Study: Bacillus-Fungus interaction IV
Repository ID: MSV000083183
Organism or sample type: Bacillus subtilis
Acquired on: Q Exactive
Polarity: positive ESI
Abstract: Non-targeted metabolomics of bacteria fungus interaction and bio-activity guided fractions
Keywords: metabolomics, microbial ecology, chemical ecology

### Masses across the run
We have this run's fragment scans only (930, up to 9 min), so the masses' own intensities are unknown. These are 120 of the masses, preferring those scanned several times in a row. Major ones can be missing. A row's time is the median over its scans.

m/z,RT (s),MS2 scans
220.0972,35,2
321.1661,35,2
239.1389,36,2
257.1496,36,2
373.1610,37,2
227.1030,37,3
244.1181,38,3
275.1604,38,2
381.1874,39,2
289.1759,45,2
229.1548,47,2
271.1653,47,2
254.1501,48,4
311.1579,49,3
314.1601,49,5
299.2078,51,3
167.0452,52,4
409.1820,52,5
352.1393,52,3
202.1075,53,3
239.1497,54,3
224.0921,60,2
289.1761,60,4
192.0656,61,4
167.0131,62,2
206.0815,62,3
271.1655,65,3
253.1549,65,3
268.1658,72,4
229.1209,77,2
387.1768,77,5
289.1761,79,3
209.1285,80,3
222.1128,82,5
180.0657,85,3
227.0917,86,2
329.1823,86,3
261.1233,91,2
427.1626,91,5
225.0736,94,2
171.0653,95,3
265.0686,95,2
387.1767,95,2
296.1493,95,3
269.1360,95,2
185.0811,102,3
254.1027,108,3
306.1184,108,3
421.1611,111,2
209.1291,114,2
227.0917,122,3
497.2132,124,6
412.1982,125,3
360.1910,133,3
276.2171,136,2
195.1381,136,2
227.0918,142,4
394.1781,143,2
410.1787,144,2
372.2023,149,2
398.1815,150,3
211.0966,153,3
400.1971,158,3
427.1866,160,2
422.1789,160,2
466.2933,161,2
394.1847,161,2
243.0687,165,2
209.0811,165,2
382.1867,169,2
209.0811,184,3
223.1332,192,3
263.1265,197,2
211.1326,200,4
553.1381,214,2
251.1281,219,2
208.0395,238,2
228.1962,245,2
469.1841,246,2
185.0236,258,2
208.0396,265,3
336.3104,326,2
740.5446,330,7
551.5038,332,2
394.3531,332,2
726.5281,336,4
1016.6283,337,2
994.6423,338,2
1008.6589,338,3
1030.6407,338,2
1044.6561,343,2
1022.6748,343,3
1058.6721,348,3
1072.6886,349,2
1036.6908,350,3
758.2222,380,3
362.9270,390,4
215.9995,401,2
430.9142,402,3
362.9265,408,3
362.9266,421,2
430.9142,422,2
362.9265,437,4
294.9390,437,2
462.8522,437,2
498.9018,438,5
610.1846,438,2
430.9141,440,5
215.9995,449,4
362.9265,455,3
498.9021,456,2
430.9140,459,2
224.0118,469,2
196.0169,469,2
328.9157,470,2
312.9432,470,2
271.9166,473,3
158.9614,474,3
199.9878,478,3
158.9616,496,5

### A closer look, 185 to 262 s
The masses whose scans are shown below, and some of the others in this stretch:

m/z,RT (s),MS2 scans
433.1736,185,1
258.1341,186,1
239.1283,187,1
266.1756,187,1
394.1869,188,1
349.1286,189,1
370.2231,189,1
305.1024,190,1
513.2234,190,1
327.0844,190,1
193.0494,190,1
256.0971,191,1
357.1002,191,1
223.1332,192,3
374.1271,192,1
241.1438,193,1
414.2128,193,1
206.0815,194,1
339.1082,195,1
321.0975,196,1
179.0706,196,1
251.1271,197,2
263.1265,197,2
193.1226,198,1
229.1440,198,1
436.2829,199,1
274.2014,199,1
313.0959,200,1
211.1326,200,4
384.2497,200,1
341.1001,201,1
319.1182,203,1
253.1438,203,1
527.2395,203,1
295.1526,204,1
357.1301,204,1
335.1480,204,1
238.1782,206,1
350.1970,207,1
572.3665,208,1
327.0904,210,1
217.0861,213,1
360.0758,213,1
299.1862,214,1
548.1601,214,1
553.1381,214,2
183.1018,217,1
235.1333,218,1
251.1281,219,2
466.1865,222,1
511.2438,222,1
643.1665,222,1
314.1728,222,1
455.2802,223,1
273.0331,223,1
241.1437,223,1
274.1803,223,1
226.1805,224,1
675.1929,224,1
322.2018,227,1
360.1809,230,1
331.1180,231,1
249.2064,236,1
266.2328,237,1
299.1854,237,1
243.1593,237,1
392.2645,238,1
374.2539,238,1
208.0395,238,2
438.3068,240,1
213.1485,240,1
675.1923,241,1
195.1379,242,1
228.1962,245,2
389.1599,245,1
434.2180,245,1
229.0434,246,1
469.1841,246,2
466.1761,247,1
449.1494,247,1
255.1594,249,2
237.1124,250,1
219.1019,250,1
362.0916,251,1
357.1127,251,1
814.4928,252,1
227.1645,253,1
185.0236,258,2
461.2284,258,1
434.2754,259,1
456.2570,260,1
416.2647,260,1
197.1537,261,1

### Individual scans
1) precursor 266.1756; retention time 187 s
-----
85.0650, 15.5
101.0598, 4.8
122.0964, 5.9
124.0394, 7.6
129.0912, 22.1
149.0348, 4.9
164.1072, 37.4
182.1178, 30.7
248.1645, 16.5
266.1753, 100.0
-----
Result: Composition C15H24NO3+; not identified further. Estimated probability 0.99.
Fragment ions: 85.0650 C5H9O+ | 101.0598 C5H9O2+ | 122.0964 C8H12N+ | 124.0394 C6H6NO2+ | 129.0912 C7H13O2+ | 164.1072 C10H14NO+ | 182.1178 C10H16NO2+ (loss of C5H8O) | 248.1645 C15H22NO2+ (loss of H2O) | 266.1753 C15H24NO3+ (precursor)

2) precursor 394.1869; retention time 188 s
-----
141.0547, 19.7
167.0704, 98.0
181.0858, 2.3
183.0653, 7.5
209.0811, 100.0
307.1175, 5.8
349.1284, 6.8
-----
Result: C20H28NO7+; most likely C20H24O7 as [M+NH4]+. No structure assigned. Estimated probability 0.71.
Fragment ions: 141.0547 C7H9O3+ | 167.0704 C9H11O3+ | 183.0653 C9H11O4+ | 209.0811 C11H13O4+ | 307.1175 C16H19O6+ (loss of C4H9NO) | 349.1284 C18H21O7+ (loss of C2H7N)

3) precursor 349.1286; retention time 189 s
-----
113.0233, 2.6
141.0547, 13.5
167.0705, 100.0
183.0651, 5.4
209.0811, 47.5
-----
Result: Composition C18H21O7+; not identified further. Estimated probability 1.00.
Fragment ions: 141.0547 C7H9O3+ | 167.0705 C9H11O3+ | 183.0651 C9H11O4+ | 209.0811 C11H13O4+

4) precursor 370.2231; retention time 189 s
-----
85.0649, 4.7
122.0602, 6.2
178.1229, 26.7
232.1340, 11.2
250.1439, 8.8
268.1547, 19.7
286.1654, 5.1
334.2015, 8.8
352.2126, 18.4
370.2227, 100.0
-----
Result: Best ion formula, uncertain: C19H32NO6+. Estimated probability 0.81.
Fragment ions: 85.0649 C5H9O+ | 122.0602 C7H8NO+ | 178.1229 C11H16NO+ | 250.1439 C14H20NO3+ | 268.1547 C14H22NO4+ | 286.1654 C14H24NO5+ (loss of C5H8O) | 334.2015 C19H28NO4+ (loss of 2 H2O) | 352.2126 C19H30NO5+ (loss of H2O) | 370.2227 C19H32NO6+ (precursor)

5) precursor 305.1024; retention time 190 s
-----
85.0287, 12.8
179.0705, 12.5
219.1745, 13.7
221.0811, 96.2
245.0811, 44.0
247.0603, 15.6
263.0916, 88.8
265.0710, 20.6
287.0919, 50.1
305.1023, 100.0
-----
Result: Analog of 6,8-dihydroxy-7-[(2R,4R)-4-methoxy-5-oxooxolan-2-yl]-3-methylisochromen-1-one (COC1CC(c2c(O)cc3cc(C)oc(=O)c3c2O)OC1=O); mass difference -1.9793, +CH2 -O. (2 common, 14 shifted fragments) Likely C16H16O6, observed as [M+H]+. The scaffold is a hypothesis.
Fragment ions: 85.0287 C4H5O2+ | 179.0705 C10H11O3+ | 221.0811 C12H13O4+ (loss of C4H4O2) | 245.0811 C14H13O4+ (loss of C2H4O2) | 247.0603 C13H11O5+ (loss of C3H6O) | 263.0916 C14H15O5+ (loss of C2H2O) | 265.0710 C13H13O6+ (loss of C3H4) | 287.0919 C16H15O5+ (loss of H2O) | 305.1023 C16H17O6+ (precursor)

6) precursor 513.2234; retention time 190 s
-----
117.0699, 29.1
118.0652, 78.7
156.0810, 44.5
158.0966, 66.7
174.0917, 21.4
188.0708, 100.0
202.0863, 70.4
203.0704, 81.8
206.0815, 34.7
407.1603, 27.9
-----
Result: Best ion formula, uncertain: C27H33N2O8+. Estimated probability 0.59.
Fragment ions: 117.0699 C9H9+ | 118.0652 C8H8N+ | 156.0810 C11H10N+ | 158.0966 C11H12N+ | 174.0917 C11H12NO+ | 188.0708 C11H10NO2+ | 202.0863 C12H12NO2+ | 203.0704 C12H11O3+ | 206.0815 C11H12NO3+ | 407.1603 C23H23N2O5+

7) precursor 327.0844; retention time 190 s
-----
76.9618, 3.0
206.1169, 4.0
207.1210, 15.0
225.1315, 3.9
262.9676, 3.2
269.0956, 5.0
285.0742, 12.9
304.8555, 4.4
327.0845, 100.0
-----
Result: Comes out with scan 5, and the two masses fit one molecule, C16H16O6, as [M+H]+ there and [M+Na]+ here. So this ion is probably C16H16NaO6+.

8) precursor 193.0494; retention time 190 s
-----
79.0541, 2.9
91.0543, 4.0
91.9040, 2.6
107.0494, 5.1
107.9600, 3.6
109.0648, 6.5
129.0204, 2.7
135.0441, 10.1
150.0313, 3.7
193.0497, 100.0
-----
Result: Composition C10H9O4+; not identified further. Estimated probability 0.96.
Fragment ions: 79.0541 C6H7+ | 91.0543 C7H7+ | 107.0494 C7H7O+ (loss of C3H2O3) | 109.0648 C7H9O+ (loss of C3O3) | 135.0441 C8H7O2+ (loss of C2H2O2) | 150.0313 C8H6O3+• | 193.0497 C10H9O4+ (precursor)
Candidates for C10H8O4 [M+H]+, with the chance of each: 6,9-dihydro-[1,3]dioxolo[4,5-h]isochromen-7-one, O=C1Cc2ccc3c(c2CO1)OCO3 0.11 | none of these 0.89

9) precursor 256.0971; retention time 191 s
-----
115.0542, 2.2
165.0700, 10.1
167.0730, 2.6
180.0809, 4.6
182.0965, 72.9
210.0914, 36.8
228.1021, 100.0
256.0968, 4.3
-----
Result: C15H14NO3+; most likely C15H13NO3 as [M+H]+. No structure assigned. Estimated probability 0.80.
Fragment ions: 165.0700 C13H9+ (loss of C2H5NO3) | 180.0809 C13H10N+ (loss of C2H4O3) | 182.0965 C13H12N+ (loss of C2H2O3) | 210.0914 C14H12NO+ (loss of CH2O2) | 228.1021 C14H14NO2+ (loss of CO) | 256.0968 C15H14NO3+ (precursor)
Candidates for C15H13NO3 [M+H]+, with the chance of each: O=Cc1ccc2n1C(Cc1ccccc1)C(=O)OC2 0.31 | none of these 0.69

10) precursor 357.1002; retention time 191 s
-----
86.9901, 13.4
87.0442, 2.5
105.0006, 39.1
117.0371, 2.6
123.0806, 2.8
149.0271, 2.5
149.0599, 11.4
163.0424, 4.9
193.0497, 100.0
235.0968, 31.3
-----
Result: C16H21O7S+; most likely C16H20O7S as [M+H]+. No structure assigned. Estimated probability 0.97. Class: Organooxygen compounds.
Fragment ions: 86.9901 C3H3OS+ | 105.0006 C3H5O2S+ | 149.0599 C9H9O2+ | 163.0424 C6H11O3S+ | 193.0497 C10H9O4+ | 235.0968 C13H15O4+
Candidates for C16H20O7S [M+H]+, with the chance of each: COc1cc(C(=O)O)cc(C)c1C(=O)CC(C)SCC(O)C(=O)O (in silico) 0.16 | COc1cc(O)c(CCSCC(O)C(=O)O)c2c1C(=O)CC(C)O2 0.04 | none of these 0.80

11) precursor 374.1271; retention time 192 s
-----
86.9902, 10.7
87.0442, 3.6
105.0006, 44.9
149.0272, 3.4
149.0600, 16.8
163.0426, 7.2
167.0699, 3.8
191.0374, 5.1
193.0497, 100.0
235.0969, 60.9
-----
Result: Appears at about the same time as scan 10, and together they fit one molecule, C16H20O7S, as [M+H]+ there and [M+NH4]+ here. So this ion is probably C16H24NO7S+.
Fragment ions: 86.9902 C3H3OS+ | 105.0006 C3H5O2S+ | 149.0600 C9H9O2+ | 163.0426 C6H11O3S+ | 191.0374 C7H11O4S+ | 193.0497 C10H9O4+ | 235.0969 C13H15O4+

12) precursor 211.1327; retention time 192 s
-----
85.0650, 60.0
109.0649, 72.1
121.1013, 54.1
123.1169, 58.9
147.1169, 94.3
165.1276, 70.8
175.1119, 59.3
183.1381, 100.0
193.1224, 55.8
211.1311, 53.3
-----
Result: Level 3: related to the [M+H-H2O]+ ion of 2-(6-hydroxy-6-methyloctyl)-2H-furan-5-one, CCC(C)(O)CCCCCC1C=CC(=O)O1, with +O -CH2 (+1.9793 Da). (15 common, 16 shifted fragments) Ion formula C12H19O3+. The scaffold is a hypothesis.
Fragment ions: 85.0650 C5H9O+ | 109.0649 C7H9O+ | 121.1013 C9H13+ (loss of C3H6O3) | 123.1169 C9H15+ (loss of C3H4O3) | 147.1169 C11H15+ (loss of CH2O2 + H2O) | 165.1276 C11H17O+ (loss of CH2O2) | 175.1119 C12H15O+ (loss of 2 H2O) | 193.1224 C12H17O2+ (loss of H2O) | 211.1311 C12H19O3+ (precursor)

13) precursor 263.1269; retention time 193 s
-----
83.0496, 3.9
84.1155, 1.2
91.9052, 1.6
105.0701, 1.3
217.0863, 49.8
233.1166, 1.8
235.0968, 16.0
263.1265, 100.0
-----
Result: Composition C13H20NaO4+; not identified further. This ion alone may not settle the call.

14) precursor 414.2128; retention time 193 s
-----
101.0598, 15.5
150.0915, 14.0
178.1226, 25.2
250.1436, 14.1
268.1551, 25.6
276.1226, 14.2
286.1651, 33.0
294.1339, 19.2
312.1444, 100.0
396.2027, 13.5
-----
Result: Best ion formula, uncertain: C20H32NO8+. Estimated probability 0.81.
Fragment ions: 101.0598 C5H9O2+ | 150.0915 C9H12NO+ | 178.1226 C11H16NO+ | 250.1436 C14H20NO3+ | 268.1551 C14H22NO4+ | 286.1651 C14H24NO5+ | 294.1339 C15H20NO5+ | 312.1444 C15H22NO6+ | 396.2027 C20H30NO7+ (loss of H2O)

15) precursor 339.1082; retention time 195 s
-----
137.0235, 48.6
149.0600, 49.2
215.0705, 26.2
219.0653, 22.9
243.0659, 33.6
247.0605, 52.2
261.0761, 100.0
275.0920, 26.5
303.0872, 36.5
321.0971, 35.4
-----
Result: Composition C16H19O8+; not identified further. Estimated probability 1.00. Class: Benzopyrans.
Fragment ions: 137.0235 C7H5O3+ | 149.0600 C9H9O2+ | 215.0705 C13H11O3+ | 219.0653 C12H11O4+ | 243.0659 C14H11O4+ | 247.0605 C13H11O5+ (loss of C3H8O3) | 261.0761 C14H13O5+ (loss of C2H6O3) | 275.0920 C15H15O5+ (loss of CH2O2 + H2O) | 303.0872 C16H15O6+ (loss of 2 H2O) | 321.0971 C16H17O7+ (loss of H2O)

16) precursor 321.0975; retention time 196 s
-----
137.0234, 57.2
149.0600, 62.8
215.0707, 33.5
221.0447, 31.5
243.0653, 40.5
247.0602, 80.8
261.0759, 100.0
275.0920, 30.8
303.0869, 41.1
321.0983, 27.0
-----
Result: Composition C16H17O7+; not identified further. Estimated probability 1.00. Class: Benzopyrans.
Fragment ions: 137.0234 C7H5O3+ | 149.0600 C9H9O2+ | 215.0707 C13H11O3+ | 221.0447 C11H9O5+ | 243.0653 C14H11O4+ (loss of C2H6O3) | 247.0602 C13H11O5+ (loss of C3H6O2) | 261.0759 C14H13O5+ (loss of C2H4O2) | 275.0920 C15H15O5+ (loss of CH2O2) | 303.0869 C16H15O6+ (loss of H2O) | 321.0983 C16H17O7+ (precursor)

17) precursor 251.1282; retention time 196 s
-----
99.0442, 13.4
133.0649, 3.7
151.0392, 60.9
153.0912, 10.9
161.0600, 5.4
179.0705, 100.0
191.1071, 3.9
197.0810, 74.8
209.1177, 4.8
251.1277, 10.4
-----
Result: C14H19O4+; most likely C14H18O4 as [M+H]+. No structure assigned. Estimated probability 0.86.
Fragment ions: 99.0442 C5H7O2+ | 151.0392 C8H7O3+ | 153.0912 C9H13O2+ (loss of C5H6O2) | 161.0600 C10H9O2+ (loss of C4H10O2) | 179.0705 C10H11O3+ (loss of C4H8O) | 197.0810 C10H13O4+ (loss of C4H6) | 209.1177 C12H17O3+ (loss of C2H2O) | 251.1277 C14H19O4+ (precursor)

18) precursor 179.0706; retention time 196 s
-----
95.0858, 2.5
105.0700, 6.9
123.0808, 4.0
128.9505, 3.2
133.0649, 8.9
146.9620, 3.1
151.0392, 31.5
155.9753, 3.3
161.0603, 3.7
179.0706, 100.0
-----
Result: Composition C10H11O3+; not identified further. Estimated probability 1.00.
Fragment ions: 95.0858 C7H11+ (loss of C3O3) | 105.0700 C8H9+ (loss of C2H2O3) | 123.0808 C8H11O+ (loss of C2O2) | 133.0649 C9H9O+ (loss of CH2O2) | 151.0392 C8H7O3+ (loss of C2H4) | 161.0603 C10H9O2+ (loss of H2O) | 179.0706 C10H11O3+ (precursor)

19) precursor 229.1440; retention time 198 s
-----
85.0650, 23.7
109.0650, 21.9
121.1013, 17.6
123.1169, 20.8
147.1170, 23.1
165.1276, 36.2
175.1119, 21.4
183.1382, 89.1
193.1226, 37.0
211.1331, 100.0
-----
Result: C12H21O4+; most likely C12H20O4 as [M+H]+. No structure assigned. Estimated probability 0.98.
Fragment ions: 85.0650 C5H9O+ | 109.0650 C7H9O+ | 121.1013 C9H13+ | 123.1169 C9H15+ | 147.1170 C11H15+ | 165.1276 C11H17O+ (loss of CH2O2 + H2O) | 175.1119 C12H15O+ (loss of 3 H2O) | 183.1382 C11H19O2+ (loss of CH2O2) | 193.1226 C12H17O2+ (loss of 2 H2O) | 211.1331 C12H19O3+ (loss of H2O)

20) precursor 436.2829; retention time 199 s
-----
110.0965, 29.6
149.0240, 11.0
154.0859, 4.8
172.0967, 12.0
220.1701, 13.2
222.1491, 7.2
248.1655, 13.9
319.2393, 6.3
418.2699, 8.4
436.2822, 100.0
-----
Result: By mass alone: 110.0965 C7H12N+. Tentative formulas, best first: C26H39NNaO3+ 0.14.

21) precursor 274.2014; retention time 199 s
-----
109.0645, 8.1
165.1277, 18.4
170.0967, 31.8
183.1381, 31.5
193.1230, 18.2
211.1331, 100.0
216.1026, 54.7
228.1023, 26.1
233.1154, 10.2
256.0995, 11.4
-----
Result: C14H28NO4+; most likely C14H24O4 as [M+NH4]+. No structure assigned. Estimated probability 0.98.
Fragment ions: 109.0645 C7H9O+ | 165.1277 C11H17O+ | 183.1381 C11H19O2+ (loss of C3H9NO2) | 193.1230 C12H17O2+ | 211.1331 C12H19O3+

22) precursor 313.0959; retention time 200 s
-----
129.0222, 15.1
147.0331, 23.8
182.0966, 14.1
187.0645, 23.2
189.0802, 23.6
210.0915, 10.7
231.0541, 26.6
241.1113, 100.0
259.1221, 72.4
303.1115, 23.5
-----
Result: Likely calcium adduct ion: CaC14H20NO3Na+. Estimated probability 0.54.

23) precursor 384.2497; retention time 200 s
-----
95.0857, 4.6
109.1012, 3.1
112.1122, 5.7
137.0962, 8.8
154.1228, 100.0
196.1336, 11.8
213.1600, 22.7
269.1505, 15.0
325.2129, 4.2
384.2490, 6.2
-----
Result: C19H34N3O5+; most likely C19H33N3O5 as [M+H]+. No structure assigned. Estimated probability 0.78. Class: Carboxylic acids and derivatives.
Fragment ions: 95.0857 C7H11+ | 112.1122 C7H14N+ | 137.0962 C9H13O+ | 154.1228 C9H16NO+ | 196.1336 C11H18NO2+ | 213.1600 C11H21N2O2+ | 269.1505 C13H21N2O4+ | 325.2129 C17H29N2O4+ (loss of C2H5NO) | 384.2490 C19H34N3O5+ (precursor)

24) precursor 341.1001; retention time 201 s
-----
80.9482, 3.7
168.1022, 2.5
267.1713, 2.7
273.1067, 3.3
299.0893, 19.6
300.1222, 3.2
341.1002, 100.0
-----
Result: C17H18NaO6+; most likely C17H18O6 as [M+Na]+. No structure assigned. Estimated probability 0.91.
Fragment ions: 299.0893 C15H16NaO5+ (loss of C2H2O) | 341.1002 C17H18NaO6+ (precursor)

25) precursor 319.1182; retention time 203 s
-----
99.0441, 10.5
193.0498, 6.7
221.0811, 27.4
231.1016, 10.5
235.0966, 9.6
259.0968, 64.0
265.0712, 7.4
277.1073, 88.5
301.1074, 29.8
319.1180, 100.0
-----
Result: Comes out with scan 24, and the two masses fit one molecule, C17H18O6, as [M+Na]+ there and [M+H]+ here. That would make the ion C17H19O6+.
Fragment ions: 99.0441 C5H7O2+ | 193.0498 C10H9O4+ | 221.0811 C12H13O4+ (loss of C5H6O2) | 231.1016 C14H15O3+ (loss of C3H4O3) | 235.0966 C13H15O4+ (loss of C4H4O2) | 259.0968 C15H15O4+ (loss of C2H4O2) | 265.0712 C13H13O6+ (loss of C4H6) | 277.1073 C15H17O5+ (loss of C2H2O) | 301.1074 C17H17O5+ (loss of H2O) | 319.1180 C17H19O6+ (precursor)

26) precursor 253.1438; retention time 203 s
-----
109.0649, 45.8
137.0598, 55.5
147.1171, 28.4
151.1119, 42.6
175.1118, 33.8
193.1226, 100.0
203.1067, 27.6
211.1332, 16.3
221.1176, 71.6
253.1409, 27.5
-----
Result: Composition C14H21O4+; not identified further. Estimated probability 1.00.
Fragment ions: 109.0649 C7H9O+ | 137.0598 C8H9O2+ | 147.1171 C11H15+ | 151.1119 C10H15O+ | 175.1118 C12H15O+ (loss of C2H6O3) | 193.1226 C12H17O2+ (loss of C2H4O2) | 203.1067 C13H15O2+ | 211.1332 C12H19O3+ (loss of C2H2O) | 221.1176 C13H17O3+ (loss of CH4O) | 253.1409 C14H21O4+ (precursor)

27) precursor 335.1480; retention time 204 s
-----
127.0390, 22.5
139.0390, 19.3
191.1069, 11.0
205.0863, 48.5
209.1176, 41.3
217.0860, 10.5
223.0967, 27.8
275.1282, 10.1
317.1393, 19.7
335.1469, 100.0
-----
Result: Tentative formulas, best first: C18H23O6+ 0.89. Top candidate: [M+H]+ of C18H22O6. Assuming C18H23O6+: peaks explained: 317.1393 C18H21O5+, 275.1282 C16H19O4+, 223.0967 C12H15O4+, 217.0860 C13H13O3+, 209.1176 C12H17O3+, 205.0863 C12H13O3+, 191.1069 C12H15O2+, 139.0390 C7H7O3+, 127.0390 C6H7O3+.

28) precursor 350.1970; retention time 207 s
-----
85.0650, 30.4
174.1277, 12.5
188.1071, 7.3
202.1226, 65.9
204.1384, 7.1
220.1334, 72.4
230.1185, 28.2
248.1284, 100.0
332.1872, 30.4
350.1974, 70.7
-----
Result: Best ion formula, uncertain: C19H28NO5+. Estimated probability 0.81.
Fragment ions: 85.0650 C5H9O+ | 174.1277 C12H16N+ | 188.1071 C12H14NO+ | 202.1226 C13H16NO+ | 204.1384 C13H18NO+ | 220.1334 C13H18NO2+ | 230.1185 C14H16NO2+ | 248.1284 C14H18NO3+ | 332.1872 C19H26NO4+ (loss of H2O) | 350.1974 C19H28NO5+ (precursor)

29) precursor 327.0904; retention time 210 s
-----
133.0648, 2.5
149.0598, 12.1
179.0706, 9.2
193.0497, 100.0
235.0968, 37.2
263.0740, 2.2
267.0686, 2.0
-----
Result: C15H19O6S+; most likely C15H18O6S as [M+H]+. No structure assigned. Estimated probability 0.96.
Fragment ions: 149.0598 C9H9O2+ | 179.0706 C10H11O3+ | 193.0497 C10H9O4+ | 235.0968 C13H15O4+ (loss of C2H4O2S)

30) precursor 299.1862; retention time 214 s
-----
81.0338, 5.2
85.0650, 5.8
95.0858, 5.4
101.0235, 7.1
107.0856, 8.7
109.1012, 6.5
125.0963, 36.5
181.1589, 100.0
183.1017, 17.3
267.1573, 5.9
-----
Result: Composition C16H27O5+; not identified further. Estimated probability 0.98.
Fragment ions: 81.0338 C5H5O+ | 85.0650 C5H9O+ | 95.0858 C7H11+ | 101.0235 C4H5O3+ | 107.0856 C8H11+ | 109.1012 C8H13+ | 125.0963 C8H13O+ | 181.1589 C12H21O+ | 183.1017 C10H15O3+

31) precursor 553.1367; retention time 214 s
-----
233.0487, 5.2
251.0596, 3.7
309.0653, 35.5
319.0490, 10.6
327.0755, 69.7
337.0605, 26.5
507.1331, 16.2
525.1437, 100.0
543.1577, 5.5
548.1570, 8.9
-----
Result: Tentative formulas, best first: C25H29O12S+ 0.49.

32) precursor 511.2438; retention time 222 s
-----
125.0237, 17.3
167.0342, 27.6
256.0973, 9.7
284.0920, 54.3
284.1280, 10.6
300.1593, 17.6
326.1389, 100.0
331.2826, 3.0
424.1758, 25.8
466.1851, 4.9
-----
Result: Best ion formula, uncertain: C28H35N2O7+. Estimated probability 0.72.
Fragment ions: 125.0237 C6H5O3+ | 167.0342 C8H7O4+ | 256.0973 C15H14NO3+ | 284.0920 C16H14NO4+ | 284.1280 C17H18NO3+ | 300.1593 C18H22NO3+ | 326.1389 C19H20NO4+ | 424.1758 C24H26NO6+ (loss of C4H9NO) | 466.1851 C26H28NO7+ (loss of C2H7N)

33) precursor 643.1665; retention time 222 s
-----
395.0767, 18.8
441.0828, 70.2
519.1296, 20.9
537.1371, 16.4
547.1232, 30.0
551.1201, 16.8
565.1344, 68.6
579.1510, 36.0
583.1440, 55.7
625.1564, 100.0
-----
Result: C31H31O15+; most likely C31H30O15 as [M+H]+. No structure assigned. Estimated probability 0.99.
Fragment ions: 395.0767 C21H15O8+ | 441.0828 C22H17O10+ | 519.1296 C28H23O10+ | 547.1232 C29H23O11+ | 551.1201 C28H23O12+ (loss of C3H8O3) | 565.1344 C29H25O12+ (loss of C2H6O3) | 579.1510 C30H27O12+ (loss of CH2O2 + H2O) | 583.1440 C29H27O13+ (loss of C2H4O2) | 625.1564 C31H29O14+ (loss of H2O)

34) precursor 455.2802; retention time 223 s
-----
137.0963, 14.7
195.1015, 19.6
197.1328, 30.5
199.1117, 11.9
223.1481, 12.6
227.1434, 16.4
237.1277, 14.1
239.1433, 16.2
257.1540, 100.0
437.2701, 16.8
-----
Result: Best ion formula, uncertain: C28H39O5+. Estimated probability 0.76.
Fragment ions: 137.0963 C9H13O+ | 195.1015 C11H15O3+ | 197.1328 C15H17+ | 199.1117 C14H15O+ | 223.1481 C17H19+ | 227.1434 C16H19O+ | 237.1277 C17H17O+ | 239.1433 C17H19O+ | 257.1540 C17H21O2+ | 437.2701 C28H37O4+ (loss of H2O)

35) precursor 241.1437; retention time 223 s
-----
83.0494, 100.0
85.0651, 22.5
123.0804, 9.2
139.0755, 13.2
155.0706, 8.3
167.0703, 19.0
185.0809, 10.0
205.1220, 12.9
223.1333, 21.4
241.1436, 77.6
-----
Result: C13H21O4+; most likely C13H20O4 as [M+H]+. No structure assigned. Estimated probability 0.86.
Fragment ions: 83.0494 C5H7O+ | 85.0651 C5H9O+ | 123.0804 C8H11O+ | 139.0755 C8H11O2+ | 155.0706 C8H11O3+ (loss of C5H10O) | 167.0703 C9H11O3+ (loss of C4H10O) | 185.0809 C9H13O4+ (loss of C4H8) | 205.1220 C13H17O2+ (loss of 2 H2O) | 223.1333 C13H19O3+ (loss of H2O) | 241.1436 C13H21O4+ (precursor)

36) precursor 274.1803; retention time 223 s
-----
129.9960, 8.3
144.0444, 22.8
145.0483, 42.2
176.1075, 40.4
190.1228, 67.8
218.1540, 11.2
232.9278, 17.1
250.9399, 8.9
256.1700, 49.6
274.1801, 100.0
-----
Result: Composition C17H24NO2+; not identified further. Estimated probability 0.99.
Fragment ions: 144.0444 C9H6NO+ | 176.1075 C11H14NO+ (loss of C6H10O) | 190.1228 C12H16NO+ (loss of C5H8O) | 218.1540 C14H20NO+ (loss of C3H4O) | 256.1700 C17H22NO+ (loss of H2O) | 274.1801 C17H24NO2+ (precursor)

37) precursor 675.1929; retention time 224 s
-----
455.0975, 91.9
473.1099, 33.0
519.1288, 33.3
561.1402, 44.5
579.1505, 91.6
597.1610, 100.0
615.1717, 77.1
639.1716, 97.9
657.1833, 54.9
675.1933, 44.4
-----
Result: C32H35O16+; most likely C32H34O16 as [M+H]+. No structure assigned. Estimated probability 0.99.
Fragment ions: 455.0975 C23H19O10+ | 473.1099 C23H21O11+ | 561.1402 C30H25O11+ | 579.1505 C30H27O12+ | 597.1610 C30H29O13+ (loss of C2H6O3) | 615.1717 C30H31O14+ (loss of C2H4O2) | 639.1716 C32H31O14+ (loss of 2 H2O) | 657.1833 C32H33O15+ (loss of H2O) | 675.1933 C32H35O16+ (precursor)
Candidates for C32H34O16 [M+H]+, with the chance of each: COC(=O)C1(C(O)C(C)CC(=O)O)CC(=O)c2c(ccc(-c3ccc(O)c4c3OC(C(=O)OC)(C(O)C(C)CC(=O)O)CC4=O)c2O)O1 0.12 | COC(=O)C1(C(O)C(C)CC(=O)O)CC(=O)c2c(ccc(-c3ccc4c(c3O)C(=O)CC(C(=O)OC)(C(O)C(C)CC(=O)O)O4)c2O)O1 0.09 | COC(=O)C12Oc3ccc(-c4ccc5c(c4O)C(=O)C4(O)C(O)CC(C)C(O)C4(C(=O)OC)O5)c(O)c3C(=O)C1(O)C(O)CC(C)C2O 0.06 | none of these 0.73

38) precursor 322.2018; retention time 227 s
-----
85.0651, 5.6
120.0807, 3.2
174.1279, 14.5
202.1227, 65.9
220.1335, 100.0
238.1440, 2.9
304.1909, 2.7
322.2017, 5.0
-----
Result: C18H28NO4+; most likely C18H27NO4 as [M+H]+. No structure assigned. Estimated probability 0.96.
Fragment ions: 85.0651 C5H9O+ | 174.1279 C12H16N+ | 202.1227 C13H16NO+ | 220.1335 C13H18NO2+ | 322.2017 C18H28NO4+ (precursor)

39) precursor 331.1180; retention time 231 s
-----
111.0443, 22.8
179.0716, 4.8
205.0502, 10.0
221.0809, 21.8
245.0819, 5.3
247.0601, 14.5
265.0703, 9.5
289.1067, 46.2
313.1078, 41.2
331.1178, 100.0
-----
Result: C18H19O6+; most likely C18H18O6 as [M+H]+. No structure assigned. Estimated probability 0.94.
Fragment ions: 111.0443 C6H7O2+ | 205.0502 C11H9O4+ | 221.0809 C12H13O4+ | 245.0819 C14H13O4+ (loss of C4H6O2) | 247.0601 C13H11O5+ (loss of C5H8O) | 265.0703 C13H13O6+ (loss of C5H6) | 289.1067 C16H17O5+ (loss of C2H2O) | 313.1078 C18H17O5+ (loss of H2O) | 331.1178 C18H19O6+ (precursor)

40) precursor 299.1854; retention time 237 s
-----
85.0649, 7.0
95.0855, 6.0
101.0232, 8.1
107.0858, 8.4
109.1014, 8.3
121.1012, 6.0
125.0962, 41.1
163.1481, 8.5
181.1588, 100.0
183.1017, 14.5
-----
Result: Composition C16H27O5+; not identified further. Estimated probability 0.98.
Fragment ions: 85.0649 C5H9O+ | 95.0855 C7H11+ | 101.0232 C4H5O3+ | 107.0858 C8H11+ | 109.1014 C8H13+ | 121.1012 C9H13+ | 125.0962 C8H13O+ | 163.1481 C12H19+ | 181.1588 C12H21O+ | 183.1017 C10H15O3+

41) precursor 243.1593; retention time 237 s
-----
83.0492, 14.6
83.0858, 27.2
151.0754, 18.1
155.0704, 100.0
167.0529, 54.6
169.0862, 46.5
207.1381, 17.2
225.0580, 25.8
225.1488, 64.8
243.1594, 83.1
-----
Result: C13H23O4+; most likely C13H22O4 as [M+H]+. No structure assigned. Estimated probability 0.96.
Fragment ions: 83.0492 C5H7O+ | 83.0858 C6H11+ | 155.0704 C8H11O3+ (loss of C5H12O) | 169.0862 C9H13O3+ (loss of C4H10O) | 207.1381 C13H19O2+ (loss of 2 H2O) | 225.1488 C13H21O3+ (loss of H2O) | 243.1594 C13H23O4+ (precursor)

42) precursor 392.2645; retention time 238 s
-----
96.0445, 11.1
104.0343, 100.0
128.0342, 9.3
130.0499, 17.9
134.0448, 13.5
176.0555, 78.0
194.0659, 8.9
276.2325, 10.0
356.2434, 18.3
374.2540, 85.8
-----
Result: C19H38NO7+; most likely C19H37NO7 as [M+H]+. No structure assigned. Estimated probability 0.99.
Fragment ions: 96.0445 C5H6NO+ | 104.0343 C3H6NO3+ | 128.0342 C5H6NO3+ | 130.0499 C5H8NO3+ | 134.0448 C4H8NO4+ | 176.0555 C6H10NO5+ | 194.0659 C6H12NO6+ | 276.2325 C18H30NO+ | 356.2434 C19H34NO5+ (loss of 2 H2O) | 374.2540 C19H36NO6+ (loss of H2O)

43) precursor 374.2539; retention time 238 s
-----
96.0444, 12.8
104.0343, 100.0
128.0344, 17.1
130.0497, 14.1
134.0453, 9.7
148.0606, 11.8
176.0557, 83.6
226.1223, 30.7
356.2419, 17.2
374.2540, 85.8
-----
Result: Comes out with scan 42, and the two masses fit one molecule, C19H37NO7, as [M+H]+ there and [M+H-H2O]+ here. So this ion is probably C19H36NO6+.
Fragment ions: 96.0444 C5H6NO+ | 104.0343 C3H6NO3+ | 128.0344 C5H6NO3+ | 130.0497 C5H8NO3+ | 134.0453 C4H8NO4+ | 148.0606 C5H10NO4+ | 176.0557 C6H10NO5+ | 374.2540 C19H36NO6+ (precursor)

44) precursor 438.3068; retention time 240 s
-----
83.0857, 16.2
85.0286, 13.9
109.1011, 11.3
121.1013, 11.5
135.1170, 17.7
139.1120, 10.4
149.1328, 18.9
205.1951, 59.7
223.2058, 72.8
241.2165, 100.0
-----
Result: C21H44NO8+; most likely C21H40O8 as [M+NH4]+. No structure assigned. Estimated probability 0.99. Class: Fatty Acyls.
Fragment ions: 83.0857 C6H11+ | 85.0286 C4H5O2+ | 109.1011 C8H13+ | 121.1013 C9H13+ | 135.1170 C10H15+ | 139.1120 C9H15O+ | 149.1328 C11H17+ | 205.1951 C15H25+ | 223.2058 C15H27O+ | 241.2165 C15H29O2+

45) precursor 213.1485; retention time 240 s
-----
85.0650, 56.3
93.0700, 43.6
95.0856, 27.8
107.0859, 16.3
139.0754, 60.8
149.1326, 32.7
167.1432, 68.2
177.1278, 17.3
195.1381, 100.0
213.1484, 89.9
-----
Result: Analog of 2-((1S)-1-Hydroxypentyl)-4-methoxy-2,3-dihydropyran-6-one (CCCCC(O)C1CC(OC)=CC(=O)O1); mass difference -1.9793, +CH2 -O. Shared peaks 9, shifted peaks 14. That gives C12H20O3 ([M+H]+). The formula is firmer than the structure.
Fragment ions: 85.0650 C5H9O+ | 93.0700 C7H9+ | 95.0856 C7H11+ | 107.0859 C8H11+ | 139.0754 C8H11O2+ (loss of C4H10O) | 149.1326 C11H17+ (loss of CH2O2 + H2O) | 167.1432 C11H19O+ (loss of CH2O2) | 177.1278 C12H17O+ (loss of 2 H2O) | 195.1381 C12H19O2+ (loss of H2O) | 213.1484 C12H21O3+ (precursor)

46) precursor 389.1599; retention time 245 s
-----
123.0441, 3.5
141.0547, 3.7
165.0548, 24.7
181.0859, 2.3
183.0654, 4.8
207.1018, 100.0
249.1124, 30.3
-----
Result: C21H25O7+; most likely C21H24O7 as [M+H]+. No structure assigned. Estimated probability 0.96.
Fragment ions: 165.0548 C9H9O3+ | 183.0654 C9H11O4+ | 207.1018 C12H15O3+ | 249.1124 C14H17O4+

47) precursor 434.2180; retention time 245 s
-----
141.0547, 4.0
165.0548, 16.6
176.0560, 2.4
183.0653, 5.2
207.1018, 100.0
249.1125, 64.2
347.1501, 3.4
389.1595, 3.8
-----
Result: Composition C23H32NO7+; not identified further. Estimated probability 0.97.
Fragment ions: 141.0547 C7H9O3+ | 165.0548 C9H9O3+ | 183.0653 C9H11O4+ | 207.1018 C12H15O3+ | 249.1125 C14H17O4+

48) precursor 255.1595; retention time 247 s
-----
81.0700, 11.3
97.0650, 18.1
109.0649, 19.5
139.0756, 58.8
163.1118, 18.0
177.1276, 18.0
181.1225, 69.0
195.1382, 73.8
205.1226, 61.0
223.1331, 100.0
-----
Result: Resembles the [M+H]+ spectrum of Methyl jasmonate (CCC=CCC1C(=O)CCC1CC(=O)OC, m/z 225.1485); the precursor differs by +CH2O. (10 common, 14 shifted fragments) Formula C14H22O4, [M+H]+. The link is tentative.
Fragment ions: 81.0700 C6H9+ | 97.0650 C6H9O+ | 109.0649 C7H9O+ | 139.0756 C8H11O2+ | 163.1118 C11H15O+ (loss of C3H8O3) | 177.1276 C12H17O+ (loss of C2H6O3) | 181.1225 C11H17O2+ (loss of C3H6O2) | 195.1382 C12H19O2+ (loss of C2H4O2) | 205.1226 C13H17O2+ | 223.1331 C13H19O3+ (loss of CH4O)

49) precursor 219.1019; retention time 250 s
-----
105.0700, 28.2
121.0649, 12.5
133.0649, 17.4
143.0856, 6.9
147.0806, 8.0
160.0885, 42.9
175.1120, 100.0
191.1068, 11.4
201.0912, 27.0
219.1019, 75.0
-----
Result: Composition C13H15O3+; not identified further. Estimated probability 1.00.
Fragment ions: 105.0700 C8H9+ | 121.0649 C8H9O+ (loss of C5H6O2) | 133.0649 C9H9O+ (loss of C4H6O2) | 143.0856 C11H11+ (loss of C2H4O3) | 147.0806 C10H11O+ (loss of C3H4O2) | 160.0885 C11H12O+• | 175.1120 C12H15O+ (loss of CO2) | 191.1068 C12H15O2+ (loss of CO) | 201.0912 C13H13O2+ (loss of H2O) | 219.1019 C13H15O3+ (precursor)

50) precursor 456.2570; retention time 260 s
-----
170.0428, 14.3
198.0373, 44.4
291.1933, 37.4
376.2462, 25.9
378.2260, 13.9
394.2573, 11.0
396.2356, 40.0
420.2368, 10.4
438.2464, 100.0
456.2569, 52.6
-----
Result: C21H39NNaO8+; most likely C21H39NO8 as [M+Na]+. No structure assigned. Estimated probability 0.99.
Fragment ions: 170.0428 C5H9NNaO4+ | 198.0373 C6H9NNaO5+ | 291.1933 C16H28NaO3+ | 376.2462 C20H35NNaO4+ (loss of CH4O4) | 378.2260 C19H33NNaO5+ (loss of C2H6O3) | 394.2573 C20H37NNaO5+ (loss of CH2O3) | 396.2356 C19H35NNaO6+ (loss of C2H4O2) | 438.2464 C21H37NNaO7+ (loss of H2O) | 456.2569 C21H39NNaO8+ (precursor)

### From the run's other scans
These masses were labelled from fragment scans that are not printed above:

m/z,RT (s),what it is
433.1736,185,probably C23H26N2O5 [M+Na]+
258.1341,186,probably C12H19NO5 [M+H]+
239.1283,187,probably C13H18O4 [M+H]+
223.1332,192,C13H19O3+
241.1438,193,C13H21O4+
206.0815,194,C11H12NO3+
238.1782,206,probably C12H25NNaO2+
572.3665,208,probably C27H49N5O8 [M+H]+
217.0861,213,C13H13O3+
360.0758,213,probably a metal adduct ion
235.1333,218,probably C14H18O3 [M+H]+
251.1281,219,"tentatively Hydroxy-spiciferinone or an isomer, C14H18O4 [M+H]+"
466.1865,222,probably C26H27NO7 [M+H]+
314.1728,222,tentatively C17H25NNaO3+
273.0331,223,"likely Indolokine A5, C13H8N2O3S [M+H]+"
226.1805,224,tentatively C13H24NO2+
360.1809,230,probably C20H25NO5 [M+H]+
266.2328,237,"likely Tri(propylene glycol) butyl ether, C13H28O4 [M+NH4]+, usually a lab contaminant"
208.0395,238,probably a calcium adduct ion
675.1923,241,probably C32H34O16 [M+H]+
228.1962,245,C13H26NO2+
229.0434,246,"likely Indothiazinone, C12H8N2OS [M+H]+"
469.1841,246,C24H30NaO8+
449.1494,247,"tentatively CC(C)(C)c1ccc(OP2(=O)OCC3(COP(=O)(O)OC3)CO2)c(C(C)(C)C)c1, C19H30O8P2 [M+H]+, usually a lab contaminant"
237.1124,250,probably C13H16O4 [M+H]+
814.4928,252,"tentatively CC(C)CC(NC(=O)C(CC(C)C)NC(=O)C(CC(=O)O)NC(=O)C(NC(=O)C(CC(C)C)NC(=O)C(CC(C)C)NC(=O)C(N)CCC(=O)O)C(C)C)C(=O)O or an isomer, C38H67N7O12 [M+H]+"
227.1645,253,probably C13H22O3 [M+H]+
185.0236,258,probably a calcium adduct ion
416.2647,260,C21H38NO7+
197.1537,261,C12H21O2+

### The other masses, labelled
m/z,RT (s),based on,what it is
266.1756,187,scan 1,C15H24NO3+
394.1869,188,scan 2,probably C20H24O7 [M+NH4]+
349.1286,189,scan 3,C18H21O7+
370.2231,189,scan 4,tentatively C19H32NO6+
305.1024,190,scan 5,probably C16H16O6 [M+H]+
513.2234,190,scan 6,tentatively C27H33N2O8+
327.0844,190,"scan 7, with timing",probably [M+Na]+ of the molecule that gives 305.1024 (C16H16O6)
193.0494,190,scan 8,C10H9O4+
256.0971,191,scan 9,probably C15H13NO3 [M+H]+
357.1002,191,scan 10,probably C16H20O7S [M+H]+
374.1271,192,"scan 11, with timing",probably [M+NH4]+ of the molecule that gives 357.1002 (C16H20O7S)
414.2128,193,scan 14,tentatively C20H32NO8+
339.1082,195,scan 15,C16H19O8+
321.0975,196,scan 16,C16H17O7+
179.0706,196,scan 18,C10H11O3+
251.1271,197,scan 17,probably C14H18O4 [M+H]+
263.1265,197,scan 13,probably C13H20NaO4+
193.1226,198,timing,probably [M+H-2H2O]+ of the molecule that gives 229.1440 (C12H20O4)
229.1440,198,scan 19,probably C12H20O4 [M+H]+
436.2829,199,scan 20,unlabelled
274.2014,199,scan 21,probably C14H24O4 [M+NH4]+
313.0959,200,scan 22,probably a calcium adduct ion
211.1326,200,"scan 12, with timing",probably [M+H-H2O]+ of the molecule that gives 229.1440 (C12H20O4)
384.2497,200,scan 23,probably C19H33N3O5 [M+H]+
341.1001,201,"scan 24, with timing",probably [M+Na]+ of the molecule that gives 319.1182 (C17H18O6)
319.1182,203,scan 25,probably C17H18O6 [M+H]+
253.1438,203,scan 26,C14H21O4+
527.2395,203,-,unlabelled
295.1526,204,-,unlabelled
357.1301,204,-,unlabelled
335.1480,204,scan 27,unlabelled
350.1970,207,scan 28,tentatively C19H28NO5+
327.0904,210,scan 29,probably C15H18O6S [M+H]+
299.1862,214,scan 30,C16H27O5+
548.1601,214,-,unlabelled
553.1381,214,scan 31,unlabelled
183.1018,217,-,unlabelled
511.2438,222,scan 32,tentatively C28H35N2O7+
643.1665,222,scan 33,probably C31H30O15 [M+H]+
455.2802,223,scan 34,tentatively C28H39O5+
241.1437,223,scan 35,probably C13H20O4 [M+H]+
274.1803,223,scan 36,C17H24NO2+
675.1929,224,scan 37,probably C32H34O16 [M+H]+
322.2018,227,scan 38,probably C18H27NO4 [M+H]+
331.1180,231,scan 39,probably C18H18O6 [M+H]+
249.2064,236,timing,"probably [M+H]+ of the molecule that gives 266.2328 (likely Tri(propylene glycol) butyl ether), usually a lab contaminant"
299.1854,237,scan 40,C16H27O5+
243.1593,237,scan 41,probably C13H22O4 [M+H]+
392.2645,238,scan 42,probably C19H37NO7 [M+H]+
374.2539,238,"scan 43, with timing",probably [M+H-H2O]+ of the molecule that gives 392.2645 (C19H37NO7)
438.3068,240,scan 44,probably C21H40O8 [M+NH4]+
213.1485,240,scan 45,probably C12H20O3 [M+H]+
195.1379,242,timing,probably [M+H-H2O]+ of the molecule that gives 213.1485 (C12H20O3)
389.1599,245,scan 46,probably C21H24O7 [M+H]+
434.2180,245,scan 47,C23H32NO7+
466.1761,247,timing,"probably [M+NH4]+ of the molecule that gives 449.1494 (C19H30O8P2), usually a lab contaminant"
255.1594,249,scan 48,probably C14H22O4 [M+H]+
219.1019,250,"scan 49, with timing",probably [M+H-H2O]+ of the molecule that gives 237.1124 (C13H16O4)
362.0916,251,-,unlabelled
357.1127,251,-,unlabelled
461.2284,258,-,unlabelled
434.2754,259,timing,probably [M+H]+ of the molecule that gives 456.2570 (C21H39NO8)
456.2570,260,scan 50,probably C21H39NO8 [M+Na]+

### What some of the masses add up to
- At 190 s, 2 masses probably come from one molecule, C16H16O6: 305.1024 [M+H]+ and 327.0844 [M+Na]+.
- At 191 s, 2 masses probably come from one molecule, C16H20O7S: 357.1002 [M+H]+ and 374.1271 [M+NH4]+.
- At 198 s, 3 masses probably come from one molecule, C12H20O4: 229.1440 [M+H]+, 211.1326 [M+H-H2O]+ and 193.1226 [M+H-2H2O]+.
- At 203 s, 2 masses probably come from one molecule, C17H18O6: 319.1182 [M+H]+ and 341.1001 [M+Na]+.
- At 237 s, 2 masses probably come from one molecule, likely Tri(propylene glycol) butyl ether (C13H28O4), usually a lab contaminant: 266.2328 [M+NH4]+ and 249.2064 [M+H]+.
- At 238 s, 2 masses probably come from one molecule, C19H37NO7: 392.2645 [M+H]+ and 374.2539 [M+H-H2O]+.
- At 240 s, 2 masses probably come from one molecule, C12H20O3: 213.1485 [M+H]+ and 195.1379 [M+H-H2O]+.
- At 247 s, 2 masses probably come from one molecule, tentatively CC(C)(C)c1ccc(OP2(=O)OCC3(COP(=O)(O)OC3)CO2)c(C(C)(C)C)c1 (C19H30O8P2), usually a lab contaminant: 449.1494 [M+H]+ and 466.1761 [M+NH4]+.
- At 250 s, 2 masses probably come from one molecule, C13H16O4: 237.1124 [M+H]+ and 219.1019 [M+H-H2O]+.
- At 260 s, 2 masses probably come from one molecule, C21H39NO8: 456.2570 [M+Na]+ and 434.2754 [M+H]+.